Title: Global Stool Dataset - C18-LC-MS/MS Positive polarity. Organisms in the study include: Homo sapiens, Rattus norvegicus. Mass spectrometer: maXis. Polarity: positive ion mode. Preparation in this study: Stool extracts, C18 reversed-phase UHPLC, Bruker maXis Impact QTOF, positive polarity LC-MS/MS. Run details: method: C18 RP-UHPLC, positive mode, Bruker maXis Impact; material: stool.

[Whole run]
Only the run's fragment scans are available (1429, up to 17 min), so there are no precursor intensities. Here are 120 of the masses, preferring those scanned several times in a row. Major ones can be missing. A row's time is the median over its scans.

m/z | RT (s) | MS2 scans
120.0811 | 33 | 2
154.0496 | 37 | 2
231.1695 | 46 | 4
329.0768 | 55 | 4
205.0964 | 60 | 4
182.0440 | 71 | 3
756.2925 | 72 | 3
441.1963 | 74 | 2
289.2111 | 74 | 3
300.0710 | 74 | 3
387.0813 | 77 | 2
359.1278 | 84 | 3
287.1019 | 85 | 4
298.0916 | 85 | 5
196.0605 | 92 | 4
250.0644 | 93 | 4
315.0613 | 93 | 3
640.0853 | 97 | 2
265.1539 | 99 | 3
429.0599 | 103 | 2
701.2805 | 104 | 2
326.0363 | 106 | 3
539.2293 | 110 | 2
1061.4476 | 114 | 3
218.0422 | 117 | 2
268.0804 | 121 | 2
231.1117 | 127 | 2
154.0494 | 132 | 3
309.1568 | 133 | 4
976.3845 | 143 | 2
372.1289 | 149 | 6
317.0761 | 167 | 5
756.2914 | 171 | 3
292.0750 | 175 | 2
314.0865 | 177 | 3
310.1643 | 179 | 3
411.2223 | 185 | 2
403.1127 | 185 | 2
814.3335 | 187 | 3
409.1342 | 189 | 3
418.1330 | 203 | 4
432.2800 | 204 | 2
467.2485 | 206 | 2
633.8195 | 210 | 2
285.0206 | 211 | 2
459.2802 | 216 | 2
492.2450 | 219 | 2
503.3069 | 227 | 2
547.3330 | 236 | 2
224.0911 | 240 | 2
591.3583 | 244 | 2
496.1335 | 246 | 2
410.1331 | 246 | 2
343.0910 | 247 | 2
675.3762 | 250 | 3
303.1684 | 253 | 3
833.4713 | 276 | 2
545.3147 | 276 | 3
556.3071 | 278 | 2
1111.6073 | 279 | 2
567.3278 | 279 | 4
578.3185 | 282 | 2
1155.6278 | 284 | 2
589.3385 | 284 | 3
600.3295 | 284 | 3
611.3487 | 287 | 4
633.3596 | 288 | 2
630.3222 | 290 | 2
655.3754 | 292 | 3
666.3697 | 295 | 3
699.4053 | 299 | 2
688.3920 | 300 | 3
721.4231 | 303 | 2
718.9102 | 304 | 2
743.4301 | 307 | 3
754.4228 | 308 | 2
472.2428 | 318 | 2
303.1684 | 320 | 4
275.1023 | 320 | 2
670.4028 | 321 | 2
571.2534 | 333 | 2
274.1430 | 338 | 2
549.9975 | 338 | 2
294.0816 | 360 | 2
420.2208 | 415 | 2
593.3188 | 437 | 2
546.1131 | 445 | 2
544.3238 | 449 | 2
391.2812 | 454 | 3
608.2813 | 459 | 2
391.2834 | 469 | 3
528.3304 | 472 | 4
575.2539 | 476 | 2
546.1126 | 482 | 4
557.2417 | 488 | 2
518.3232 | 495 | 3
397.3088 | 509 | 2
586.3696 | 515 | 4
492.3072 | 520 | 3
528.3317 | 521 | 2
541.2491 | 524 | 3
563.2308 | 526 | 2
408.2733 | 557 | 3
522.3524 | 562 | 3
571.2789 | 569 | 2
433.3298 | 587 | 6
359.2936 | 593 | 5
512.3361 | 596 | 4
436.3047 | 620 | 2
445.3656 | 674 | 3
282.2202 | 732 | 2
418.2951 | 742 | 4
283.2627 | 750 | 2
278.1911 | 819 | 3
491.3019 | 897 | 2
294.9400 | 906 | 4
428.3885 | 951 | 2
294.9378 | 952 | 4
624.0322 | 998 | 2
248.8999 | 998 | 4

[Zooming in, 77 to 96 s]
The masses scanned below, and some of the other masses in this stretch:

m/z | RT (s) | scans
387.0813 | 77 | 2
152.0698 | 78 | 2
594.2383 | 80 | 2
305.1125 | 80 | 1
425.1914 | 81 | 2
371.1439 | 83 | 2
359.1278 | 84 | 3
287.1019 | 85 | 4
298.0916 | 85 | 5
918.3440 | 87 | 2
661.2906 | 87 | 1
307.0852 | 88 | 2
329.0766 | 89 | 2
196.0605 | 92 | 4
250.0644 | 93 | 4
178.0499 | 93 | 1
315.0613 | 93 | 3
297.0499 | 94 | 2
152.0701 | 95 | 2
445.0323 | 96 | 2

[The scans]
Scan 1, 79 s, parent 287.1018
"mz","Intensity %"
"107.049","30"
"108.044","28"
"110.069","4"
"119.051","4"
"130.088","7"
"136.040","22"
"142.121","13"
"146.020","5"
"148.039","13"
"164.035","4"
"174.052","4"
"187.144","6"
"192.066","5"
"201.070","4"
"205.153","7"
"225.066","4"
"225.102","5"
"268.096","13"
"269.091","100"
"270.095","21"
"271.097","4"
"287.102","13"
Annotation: C15H15N2O4+; most likely C15H14N2O4 as [M+H]+. No structure assigned. Confidence 0.75.
Peaks:
m/z 107.049 C7H7O+
m/z 108.044 C6H6NO+
m/z 136.040 C7H6NO2+
m/z 148.039 C8H6NO2+
m/z 174.052 C10H8NO2+
m/z 192.066 C10H10NO3+ loss of C5H5NO
m/z 225.102 C14H13N2O+ loss of CH2O3
m/z 269.091 C15H13N2O3+ loss of H2O
m/z 287.102 C15H15N2O4+ (precursor)

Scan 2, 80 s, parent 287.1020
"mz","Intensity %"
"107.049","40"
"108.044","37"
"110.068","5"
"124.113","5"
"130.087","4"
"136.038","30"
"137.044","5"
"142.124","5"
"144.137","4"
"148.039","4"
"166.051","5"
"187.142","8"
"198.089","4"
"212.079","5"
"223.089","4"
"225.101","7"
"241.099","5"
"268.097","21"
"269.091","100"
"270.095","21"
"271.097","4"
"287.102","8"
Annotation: C15H15N2O4+; most likely C15H14N2O4 as [M+H]+. No structure assigned. Confidence 0.76.
Peaks:
m/z 107.049 C7H7O+
m/z 108.044 C6H6NO+
m/z 136.038 C7H6NO2+
m/z 148.039 C8H6NO2+
m/z 225.101 C14H13N2O+ loss of CH2O3
m/z 269.091 C15H13N2O3+ loss of H2O
m/z 287.102 C15H15N2O4+ (precursor)

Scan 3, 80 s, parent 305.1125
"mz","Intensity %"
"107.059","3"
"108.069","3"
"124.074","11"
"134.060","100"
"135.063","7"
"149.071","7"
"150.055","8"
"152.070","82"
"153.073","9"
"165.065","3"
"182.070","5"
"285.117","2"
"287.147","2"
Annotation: C15H17N2O5+; most likely C15H16N2O5 as [M+H]+. No structure assigned. Confidence 0.93.
Peaks:
m/z 124.074 C7H10NO+
m/z 134.060 C8H8NO+
m/z 149.071 C8H9N2O+
m/z 150.055 C8H8NO2+
m/z 152.070 C8H10NO2+

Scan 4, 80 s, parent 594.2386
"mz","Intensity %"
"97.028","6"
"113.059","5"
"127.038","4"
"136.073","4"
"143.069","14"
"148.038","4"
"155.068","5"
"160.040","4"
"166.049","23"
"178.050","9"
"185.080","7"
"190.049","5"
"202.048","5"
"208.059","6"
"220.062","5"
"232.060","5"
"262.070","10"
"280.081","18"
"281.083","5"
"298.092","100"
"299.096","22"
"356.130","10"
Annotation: Ranked ion formulas (unconfirmed): C25H40NO15+, score 0.47.

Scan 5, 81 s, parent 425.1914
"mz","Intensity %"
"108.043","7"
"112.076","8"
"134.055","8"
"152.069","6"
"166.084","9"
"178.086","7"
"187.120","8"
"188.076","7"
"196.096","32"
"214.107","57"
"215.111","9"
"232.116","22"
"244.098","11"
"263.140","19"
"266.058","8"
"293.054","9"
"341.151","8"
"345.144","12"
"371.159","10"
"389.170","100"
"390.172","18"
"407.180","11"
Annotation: C20H29N2O8+; most likely C20H28N2O8 as [M+H]+. No structure assigned. Confidence 0.94. Likely class: Carboxylic acids and derivatives.
Peaks:
m/z 108.043 C6H6NO+
m/z 112.076 C6H10NO+
m/z 152.069 C8H10NO2+
m/z 166.084 C9H12NO2+
m/z 178.086 C10H12NO2+
m/z 196.096 C10H14NO3+
m/z 214.107 C10H16NO4+
m/z 232.116 C10H18NO5+
m/z 341.151 C19H21N2O4+
m/z 345.144 C18H21N2O5+
m/z 371.159 C20H23N2O5+ loss of 3 H2O
m/z 389.170 C20H25N2O6+ loss of 2 H2O
m/z 407.180 C20H27N2O7+ loss of H2O
Possible structures for C20H28N2O8 [M+H]+ (probability):
O=C(O)C(Cc1ccccc1)NC(=O)C1CCCN1CC(=O)C(O)C(O)C(O)CO (in silico), p=0.18
O=C(O)C(Cc1ccccc1)NC(=O)C1CCCN1CC1(O)OC(CO)C(O)C1O (in silico), p=0.06
none of these, p=0.76

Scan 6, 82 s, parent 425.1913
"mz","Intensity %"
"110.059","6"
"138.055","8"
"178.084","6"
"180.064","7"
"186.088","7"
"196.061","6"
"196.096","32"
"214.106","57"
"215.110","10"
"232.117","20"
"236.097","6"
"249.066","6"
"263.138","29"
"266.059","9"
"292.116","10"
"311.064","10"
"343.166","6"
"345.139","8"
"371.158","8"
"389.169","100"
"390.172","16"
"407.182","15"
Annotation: C20H29N2O8+; most likely C20H28N2O8 as [M+H]+. No structure assigned. Confidence 0.94.
Peaks:
m/z 110.059 C6H8NO+
m/z 138.055 C7H8NO2+
m/z 178.084 C10H12NO2+
m/z 180.064 C9H10NO3+
m/z 196.096 C10H14NO3+
m/z 214.106 C10H16NO4+
m/z 232.117 C10H18NO5+
m/z 263.138 C14H19N2O3+
m/z 292.116 C15H18NO5+
m/z 343.166 C19H23N2O4+
m/z 371.158 C20H23N2O5+ loss of 3 H2O
m/z 389.169 C20H25N2O6+ loss of 2 H2O
m/z 407.182 C20H27N2O7+ loss of H2O
Possible structures for C20H28N2O8 [M+H]+ (probability):
O=C(O)C(Cc1ccccc1)NC(=O)C1CCCN1CC(=O)C(O)C(O)C(O)CO (in silico), p=0.18
O=C(O)C(Cc1ccccc1)NC(=O)C1CCCN1CC1(O)OC(CO)C(O)C1O (in silico), p=0.06
none of these, p=0.76

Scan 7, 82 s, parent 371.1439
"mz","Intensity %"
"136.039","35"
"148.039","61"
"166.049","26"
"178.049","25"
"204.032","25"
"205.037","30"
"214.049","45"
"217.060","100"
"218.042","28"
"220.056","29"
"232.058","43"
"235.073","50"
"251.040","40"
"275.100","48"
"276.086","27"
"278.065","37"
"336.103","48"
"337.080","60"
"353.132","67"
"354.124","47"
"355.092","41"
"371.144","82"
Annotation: Neutral losses: H2O to 353.132.

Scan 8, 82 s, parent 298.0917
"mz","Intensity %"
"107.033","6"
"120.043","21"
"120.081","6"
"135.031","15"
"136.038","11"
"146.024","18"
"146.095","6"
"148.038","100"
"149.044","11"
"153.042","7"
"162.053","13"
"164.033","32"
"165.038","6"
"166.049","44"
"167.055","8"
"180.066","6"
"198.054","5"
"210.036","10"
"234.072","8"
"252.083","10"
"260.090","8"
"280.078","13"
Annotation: Ion formula C13H16NO7+; adduct and structure open. Confidence 0.99.
Peaks:
m/z 107.033 C3H7O4+
m/z 120.043 C7H6NO+
m/z 120.081 C8H10N+
m/z 136.038 C7H6NO2+
m/z 146.095 C10H12N+
m/z 148.038 C8H6NO2+
m/z 162.053 C9H8NO2+
m/z 164.033 C8H6NO3+
m/z 166.049 C8H8NO3+
m/z 180.066 C9H10NO3+
m/z 198.054 C12H8NO2+
m/z 252.083 C12H14NO5+ loss of CH2O2
m/z 280.078 C13H14NO6+ loss of H2O

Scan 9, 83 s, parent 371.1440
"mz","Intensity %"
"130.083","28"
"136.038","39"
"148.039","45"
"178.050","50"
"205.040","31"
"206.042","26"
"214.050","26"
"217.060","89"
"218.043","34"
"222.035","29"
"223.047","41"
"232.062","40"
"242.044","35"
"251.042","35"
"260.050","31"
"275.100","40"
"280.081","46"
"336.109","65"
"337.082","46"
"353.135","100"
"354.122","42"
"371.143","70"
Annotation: Neutral losses: H2O to 353.135, H2O + NH3 to 336.109, C3H9NO2 to 280.081.

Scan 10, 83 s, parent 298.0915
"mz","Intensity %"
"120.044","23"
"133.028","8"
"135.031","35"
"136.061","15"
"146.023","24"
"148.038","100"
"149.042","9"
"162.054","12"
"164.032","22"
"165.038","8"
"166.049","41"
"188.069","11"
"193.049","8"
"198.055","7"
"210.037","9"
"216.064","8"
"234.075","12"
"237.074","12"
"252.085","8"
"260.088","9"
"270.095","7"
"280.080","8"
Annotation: Ion formula C13H16NO7+; adduct and structure open. Confidence 0.99.
Peaks:
m/z 120.044 C7H6NO+
m/z 133.028 C8H5O2+
m/z 136.061 C4H10NO4+
m/z 148.038 C8H6NO2+
m/z 162.054 C9H8NO2+
m/z 164.032 C8H6NO3+
m/z 166.049 C8H8NO3+
m/z 188.069 C11H10NO2+
m/z 193.049 C10H9O4+
m/z 198.055 C12H8NO2+
m/z 210.037 C9H8NO5+ loss of C4H8O2
m/z 216.064 C12H10NO3+
m/z 234.075 C12H12NO4+ loss of CH2O2 + H2O
m/z 237.074 C12H13O5+ loss of CH3NO2
m/z 252.085 C12H14NO5+ loss of CH2O2
m/z 270.095 C12H16NO6+ loss of CO
m/z 280.080 C13H14NO6+ loss of H2O

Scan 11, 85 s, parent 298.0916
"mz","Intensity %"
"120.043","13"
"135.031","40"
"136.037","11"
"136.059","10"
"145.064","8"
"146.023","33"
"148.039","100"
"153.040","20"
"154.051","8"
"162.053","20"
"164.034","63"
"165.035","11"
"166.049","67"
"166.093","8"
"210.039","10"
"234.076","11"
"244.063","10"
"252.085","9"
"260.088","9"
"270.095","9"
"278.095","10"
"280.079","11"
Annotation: Ion formula C13H16NO7+; adduct and structure open. Confidence 0.99.
Peaks:
m/z 120.043 C7H6NO+
m/z 136.059 C4H10NO4+
m/z 145.064 C10H9O+
m/z 148.039 C8H6NO2+
m/z 153.040 C4H9O6+
m/z 162.053 C9H8NO2+
m/z 164.034 C8H6NO3+
m/z 166.049 C8H8NO3+
m/z 210.039 C9H8NO5+ loss of C4H8O2
m/z 234.076 C12H12NO4+ loss of CH2O2 + H2O
m/z 252.085 C12H14NO5+ loss of CH2O2
m/z 270.095 C12H16NO6+ loss of CO
m/z 280.079 C13H14NO6+ loss of H2O

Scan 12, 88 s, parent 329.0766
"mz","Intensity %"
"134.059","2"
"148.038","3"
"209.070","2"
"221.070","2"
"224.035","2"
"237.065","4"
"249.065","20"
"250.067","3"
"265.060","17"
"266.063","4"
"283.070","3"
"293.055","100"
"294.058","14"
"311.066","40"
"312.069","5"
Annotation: C16H13N2O6+; most likely C16H12N2O6 as [M+H]+. No structure assigned. Confidence 0.98.
Peaks:
m/z 237.065 C14H9N2O2+ loss of C2H4O4
m/z 249.065 C15H9N2O2+ loss of CH4O4
m/z 265.060 C15H9N2O3+ loss of CH2O2 + H2O
m/z 293.055 C16H9N2O4+ loss of 2 H2O
m/z 311.066 C16H11N2O5+ loss of H2O
Possible structures for C16H12N2O6 [M+H]+ (probability):
Actinocin, Cc1c2oc3c(C)ccc(C(=O)O)c3nc-2c(C(=O)O)c(N)c1=O, p=0.11
none of these, p=0.89

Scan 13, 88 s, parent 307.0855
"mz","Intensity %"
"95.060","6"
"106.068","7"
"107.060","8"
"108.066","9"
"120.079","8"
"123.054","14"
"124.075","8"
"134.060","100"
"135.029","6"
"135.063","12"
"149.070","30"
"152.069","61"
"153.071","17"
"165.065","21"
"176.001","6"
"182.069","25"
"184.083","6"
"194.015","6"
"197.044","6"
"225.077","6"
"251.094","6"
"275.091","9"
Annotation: Ranked ion formulas (unconfirmed): C13H15N4O3S+, score 0.55. Top candidate: [M+H]+ of C13H14N4O3S. Assuming C13H15N4O3S+: assigned ions: 251.094 C11H15N4OS+, 182.069 C11H8N3+, 165.065 C8H9N2O2+, 152.069 C8H10NO2+, 149.070 C8H9N2O+, 135.029 C5H3N4O+, 134.060 C8H8NO+, 124.075 C7H10NO+, 123.054 C6H7N2O+, 120.079 C8H10N+, 108.066 C3H10NO3+, 107.060 C6H7N2+, 95.060 C5H7N2+.

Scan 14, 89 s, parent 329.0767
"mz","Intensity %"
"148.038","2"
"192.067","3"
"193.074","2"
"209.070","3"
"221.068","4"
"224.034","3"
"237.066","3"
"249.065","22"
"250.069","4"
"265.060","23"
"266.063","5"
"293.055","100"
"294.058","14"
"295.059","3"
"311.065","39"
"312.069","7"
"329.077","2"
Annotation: C16H13N2O6+; most likely C16H12N2O6 as [M+H]+. No structure assigned. Confidence 0.98.
Peaks:
m/z 249.065 C15H9N2O2+ loss of CH4O4
m/z 265.060 C15H9N2O3+ loss of CH2O2 + H2O
m/z 293.055 C16H9N2O4+ loss of 2 H2O
m/z 311.065 C16H11N2O5+ loss of H2O
m/z 329.077 C16H13N2O6+ (precursor)
Possible structures for C16H12N2O6 [M+H]+ (probability):
Actinocin, Cc1c2oc3c(C)ccc(C(=O)O)c3nc-2c(C(=O)O)c(N)c1=O, p=0.11
none of these, p=0.89

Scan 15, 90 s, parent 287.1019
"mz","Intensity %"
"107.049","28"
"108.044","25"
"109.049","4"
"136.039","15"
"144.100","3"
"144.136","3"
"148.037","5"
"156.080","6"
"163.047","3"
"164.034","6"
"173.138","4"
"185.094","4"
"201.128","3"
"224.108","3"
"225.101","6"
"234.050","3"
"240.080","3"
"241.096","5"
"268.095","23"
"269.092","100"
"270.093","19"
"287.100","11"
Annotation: C15H15N2O4+; most likely C15H14N2O4 as [M+H]+. No structure assigned. Confidence 0.76. Likely class: Benzene and substituted derivatives.
Peaks:
m/z 107.049 C7H7O+
m/z 108.044 C6H6NO+
m/z 136.039 C7H6NO2+
m/z 148.037 C8H6NO2+
m/z 156.080 C11H10N+
m/z 164.034 C8H6NO3+
m/z 185.094 C13H13O+
m/z 225.101 C14H13N2O+ loss of CH2O3
m/z 241.096 C14H13N2O2+ loss of CH2O2
m/z 269.092 C15H13N2O3+ loss of H2O
m/z 287.100 C15H15N2O4+ (precursor)

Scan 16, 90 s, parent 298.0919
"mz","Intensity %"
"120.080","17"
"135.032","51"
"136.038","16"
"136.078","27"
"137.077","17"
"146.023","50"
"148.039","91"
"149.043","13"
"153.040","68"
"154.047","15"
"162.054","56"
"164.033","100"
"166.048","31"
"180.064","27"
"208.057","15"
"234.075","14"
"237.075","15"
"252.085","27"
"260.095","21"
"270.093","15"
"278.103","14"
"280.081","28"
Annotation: C13H16NO7+; most likely C13H15NO7 as [M+H]+. No structure assigned. Confidence 0.87.
Peaks:
m/z 120.080 C8H10N+
m/z 136.038 C7H6NO2+
m/z 148.039 C8H6NO2+
m/z 162.054 C9H8NO2+
m/z 164.033 C8H6NO3+
m/z 166.048 C8H8NO3+
m/z 180.064 C9H10NO3+
m/z 234.075 C12H12NO4+ loss of CH2O2 + H2O
m/z 237.075 C12H13O5+ loss of CH3NO2
m/z 252.085 C12H14NO5+ loss of CH2O2
m/z 270.093 C12H16NO6+ loss of CO
m/z 280.081 C13H14NO6+ loss of H2O

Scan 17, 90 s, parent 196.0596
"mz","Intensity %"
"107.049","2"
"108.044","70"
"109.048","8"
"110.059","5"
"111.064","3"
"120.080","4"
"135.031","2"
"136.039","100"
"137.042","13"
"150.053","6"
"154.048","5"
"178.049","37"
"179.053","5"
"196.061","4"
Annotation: [M+H]+ of C9H9NO4. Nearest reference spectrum N-Acetyl Mesalazine, CC(=O)Nc1ccc(O)c(C(=O)O)c1; the fit is partial, so an isomer is as likely.
Peaks:
m/z 108.044 C6H6NO+ loss of C3H4O3
m/z 136.039 C7H6NO2+ loss of C2H4O2
m/z 150.053 C8H8NO2+ loss of CH2O2
m/z 154.048 C7H8NO3+ loss of C2H2O
m/z 178.049 C9H8NO3+ loss of H2O
m/z 196.061 C9H10NO4+ (precursor)

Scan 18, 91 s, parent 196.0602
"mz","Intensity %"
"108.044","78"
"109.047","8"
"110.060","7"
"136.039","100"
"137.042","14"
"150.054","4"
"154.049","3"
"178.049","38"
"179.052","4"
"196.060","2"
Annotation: Tentative: N-Acetyl Mesalazine (C9H9NO4, [M+H]+), CC(=O)Nc1ccc(O)c(C(=O)O)c1, or a close isomer.
Peaks:
m/z 108.044 C6H6NO+ loss of C3H4O3
m/z 110.060 C6H8NO+ loss of C3H2O3
m/z 136.039 C7H6NO2+ loss of C2H4O2
m/z 150.054 C8H8NO2+ loss of CH2O2
m/z 154.049 C7H8NO3+ loss of C2H2O
m/z 178.049 C9H8NO3+ loss of H2O
m/z 196.060 C9H10NO4+ (precursor)

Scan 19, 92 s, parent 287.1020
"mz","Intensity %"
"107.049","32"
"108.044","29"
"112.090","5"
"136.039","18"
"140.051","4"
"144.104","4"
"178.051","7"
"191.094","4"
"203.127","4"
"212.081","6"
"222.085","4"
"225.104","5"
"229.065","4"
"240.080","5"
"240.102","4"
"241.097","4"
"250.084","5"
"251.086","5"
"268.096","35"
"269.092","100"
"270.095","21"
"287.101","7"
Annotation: C15H15N2O4+; most likely C15H14N2O4 as [M+H]+. No structure assigned. Confidence 0.75.
Peaks:
m/z 107.049 C7H7O+
m/z 108.044 C6H6NO+
m/z 136.039 C7H6NO2+
m/z 178.051 C9H8NO3+
m/z 241.097 C14H13N2O2+ loss of CH2O2
m/z 269.092 C15H13N2O3+ loss of H2O
m/z 287.101 C15H15N2O4+ (precursor)

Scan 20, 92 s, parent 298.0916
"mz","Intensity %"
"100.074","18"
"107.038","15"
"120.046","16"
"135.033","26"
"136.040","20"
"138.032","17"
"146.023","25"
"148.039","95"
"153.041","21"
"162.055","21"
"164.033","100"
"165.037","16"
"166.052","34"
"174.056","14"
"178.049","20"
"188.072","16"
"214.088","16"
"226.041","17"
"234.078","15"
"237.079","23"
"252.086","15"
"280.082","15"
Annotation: C13H16NO7+; most likely C13H15NO7 as [M+H]+. No structure assigned. Confidence 0.87.
Peaks:
m/z 100.074 C5H10NO+
m/z 136.040 C7H6NO2+
m/z 148.039 C8H6NO2+
m/z 162.055 C9H8NO2+
m/z 164.033 C8H6NO3+
m/z 178.049 C9H8NO3+
m/z 252.086 C12H14NO5+ loss of CH2O2
m/z 280.082 C13H14NO6+ loss of H2O

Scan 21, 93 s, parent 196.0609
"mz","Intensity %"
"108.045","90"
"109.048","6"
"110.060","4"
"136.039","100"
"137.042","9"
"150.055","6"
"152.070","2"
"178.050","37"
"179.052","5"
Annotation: Formula C9H9NO4, ion [M+H]+. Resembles N-Acetyl Mesalazine (CC(=O)Nc1ccc(O)c(C(=O)O)c1) but not peak for peak; possibly an isomer.
Peaks:
m/z 108.045 C6H6NO+ loss of C3H4O3
m/z 110.060 C6H8NO+ loss of C3H2O3
m/z 136.039 C7H6NO2+ loss of C2H4O2
m/z 150.055 C8H8NO2+ loss of CH2O2
m/z 152.070 C8H10NO2+ loss of CO2
m/z 178.050 C9H8NO3+ loss of H2O

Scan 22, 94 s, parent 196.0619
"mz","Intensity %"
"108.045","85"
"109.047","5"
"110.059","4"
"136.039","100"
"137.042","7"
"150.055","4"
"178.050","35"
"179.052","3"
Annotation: Level 3: C9H9NO4 | [M+H]+ | N-Acetyl Mesalazine or isomer | CC(=O)Nc1ccc(O)c(C(=O)O)c1.
Peaks:
m/z 108.045 C6H6NO+ loss of C3H4O3
m/z 110.059 C6H8NO+ loss of C3H2O3
m/z 136.039 C7H6NO2+ loss of C2H4O2
m/z 150.055 C8H8NO2+ loss of CH2O2
m/z 178.050 C9H8NO3+ loss of H2O

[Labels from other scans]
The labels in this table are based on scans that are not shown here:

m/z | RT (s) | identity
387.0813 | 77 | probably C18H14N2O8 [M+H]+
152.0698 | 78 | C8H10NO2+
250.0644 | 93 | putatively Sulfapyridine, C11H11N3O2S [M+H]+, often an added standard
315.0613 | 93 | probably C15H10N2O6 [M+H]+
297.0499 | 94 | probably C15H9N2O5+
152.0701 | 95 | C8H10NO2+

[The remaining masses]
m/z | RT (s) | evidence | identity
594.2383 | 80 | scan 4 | not assigned
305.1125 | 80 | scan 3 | probably C15H16N2O5 [M+H]+
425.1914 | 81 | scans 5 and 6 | probably C20H28N2O8 [M+H]+
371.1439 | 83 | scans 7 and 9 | not assigned
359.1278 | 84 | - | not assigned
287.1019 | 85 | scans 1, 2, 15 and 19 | probably C15H14N2O4 [M+H]+
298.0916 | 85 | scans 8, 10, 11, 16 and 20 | probably C13H15NO7 [M+H]+
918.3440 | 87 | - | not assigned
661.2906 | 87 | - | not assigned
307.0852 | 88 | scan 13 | not assigned
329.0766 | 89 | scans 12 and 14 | probably C16H12N2O6 [M+H]+
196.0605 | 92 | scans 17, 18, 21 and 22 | tentatively N-Acetyl Mesalazine or an isomer, C9H9NO4 [M+H]+
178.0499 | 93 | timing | probably [M+H-H2O]+ of the molecule that gives 196.0605 (tentatively N-Acetyl Mesalazine or an isomer)
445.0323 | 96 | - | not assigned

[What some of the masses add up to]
- At 92 s, 2 masses probably come from one molecule, tentatively N-Acetyl Mesalazine or an isomer (C9H9NO4): 196.0605 [M+H]+ and 178.0499 [M+H-H2O]+.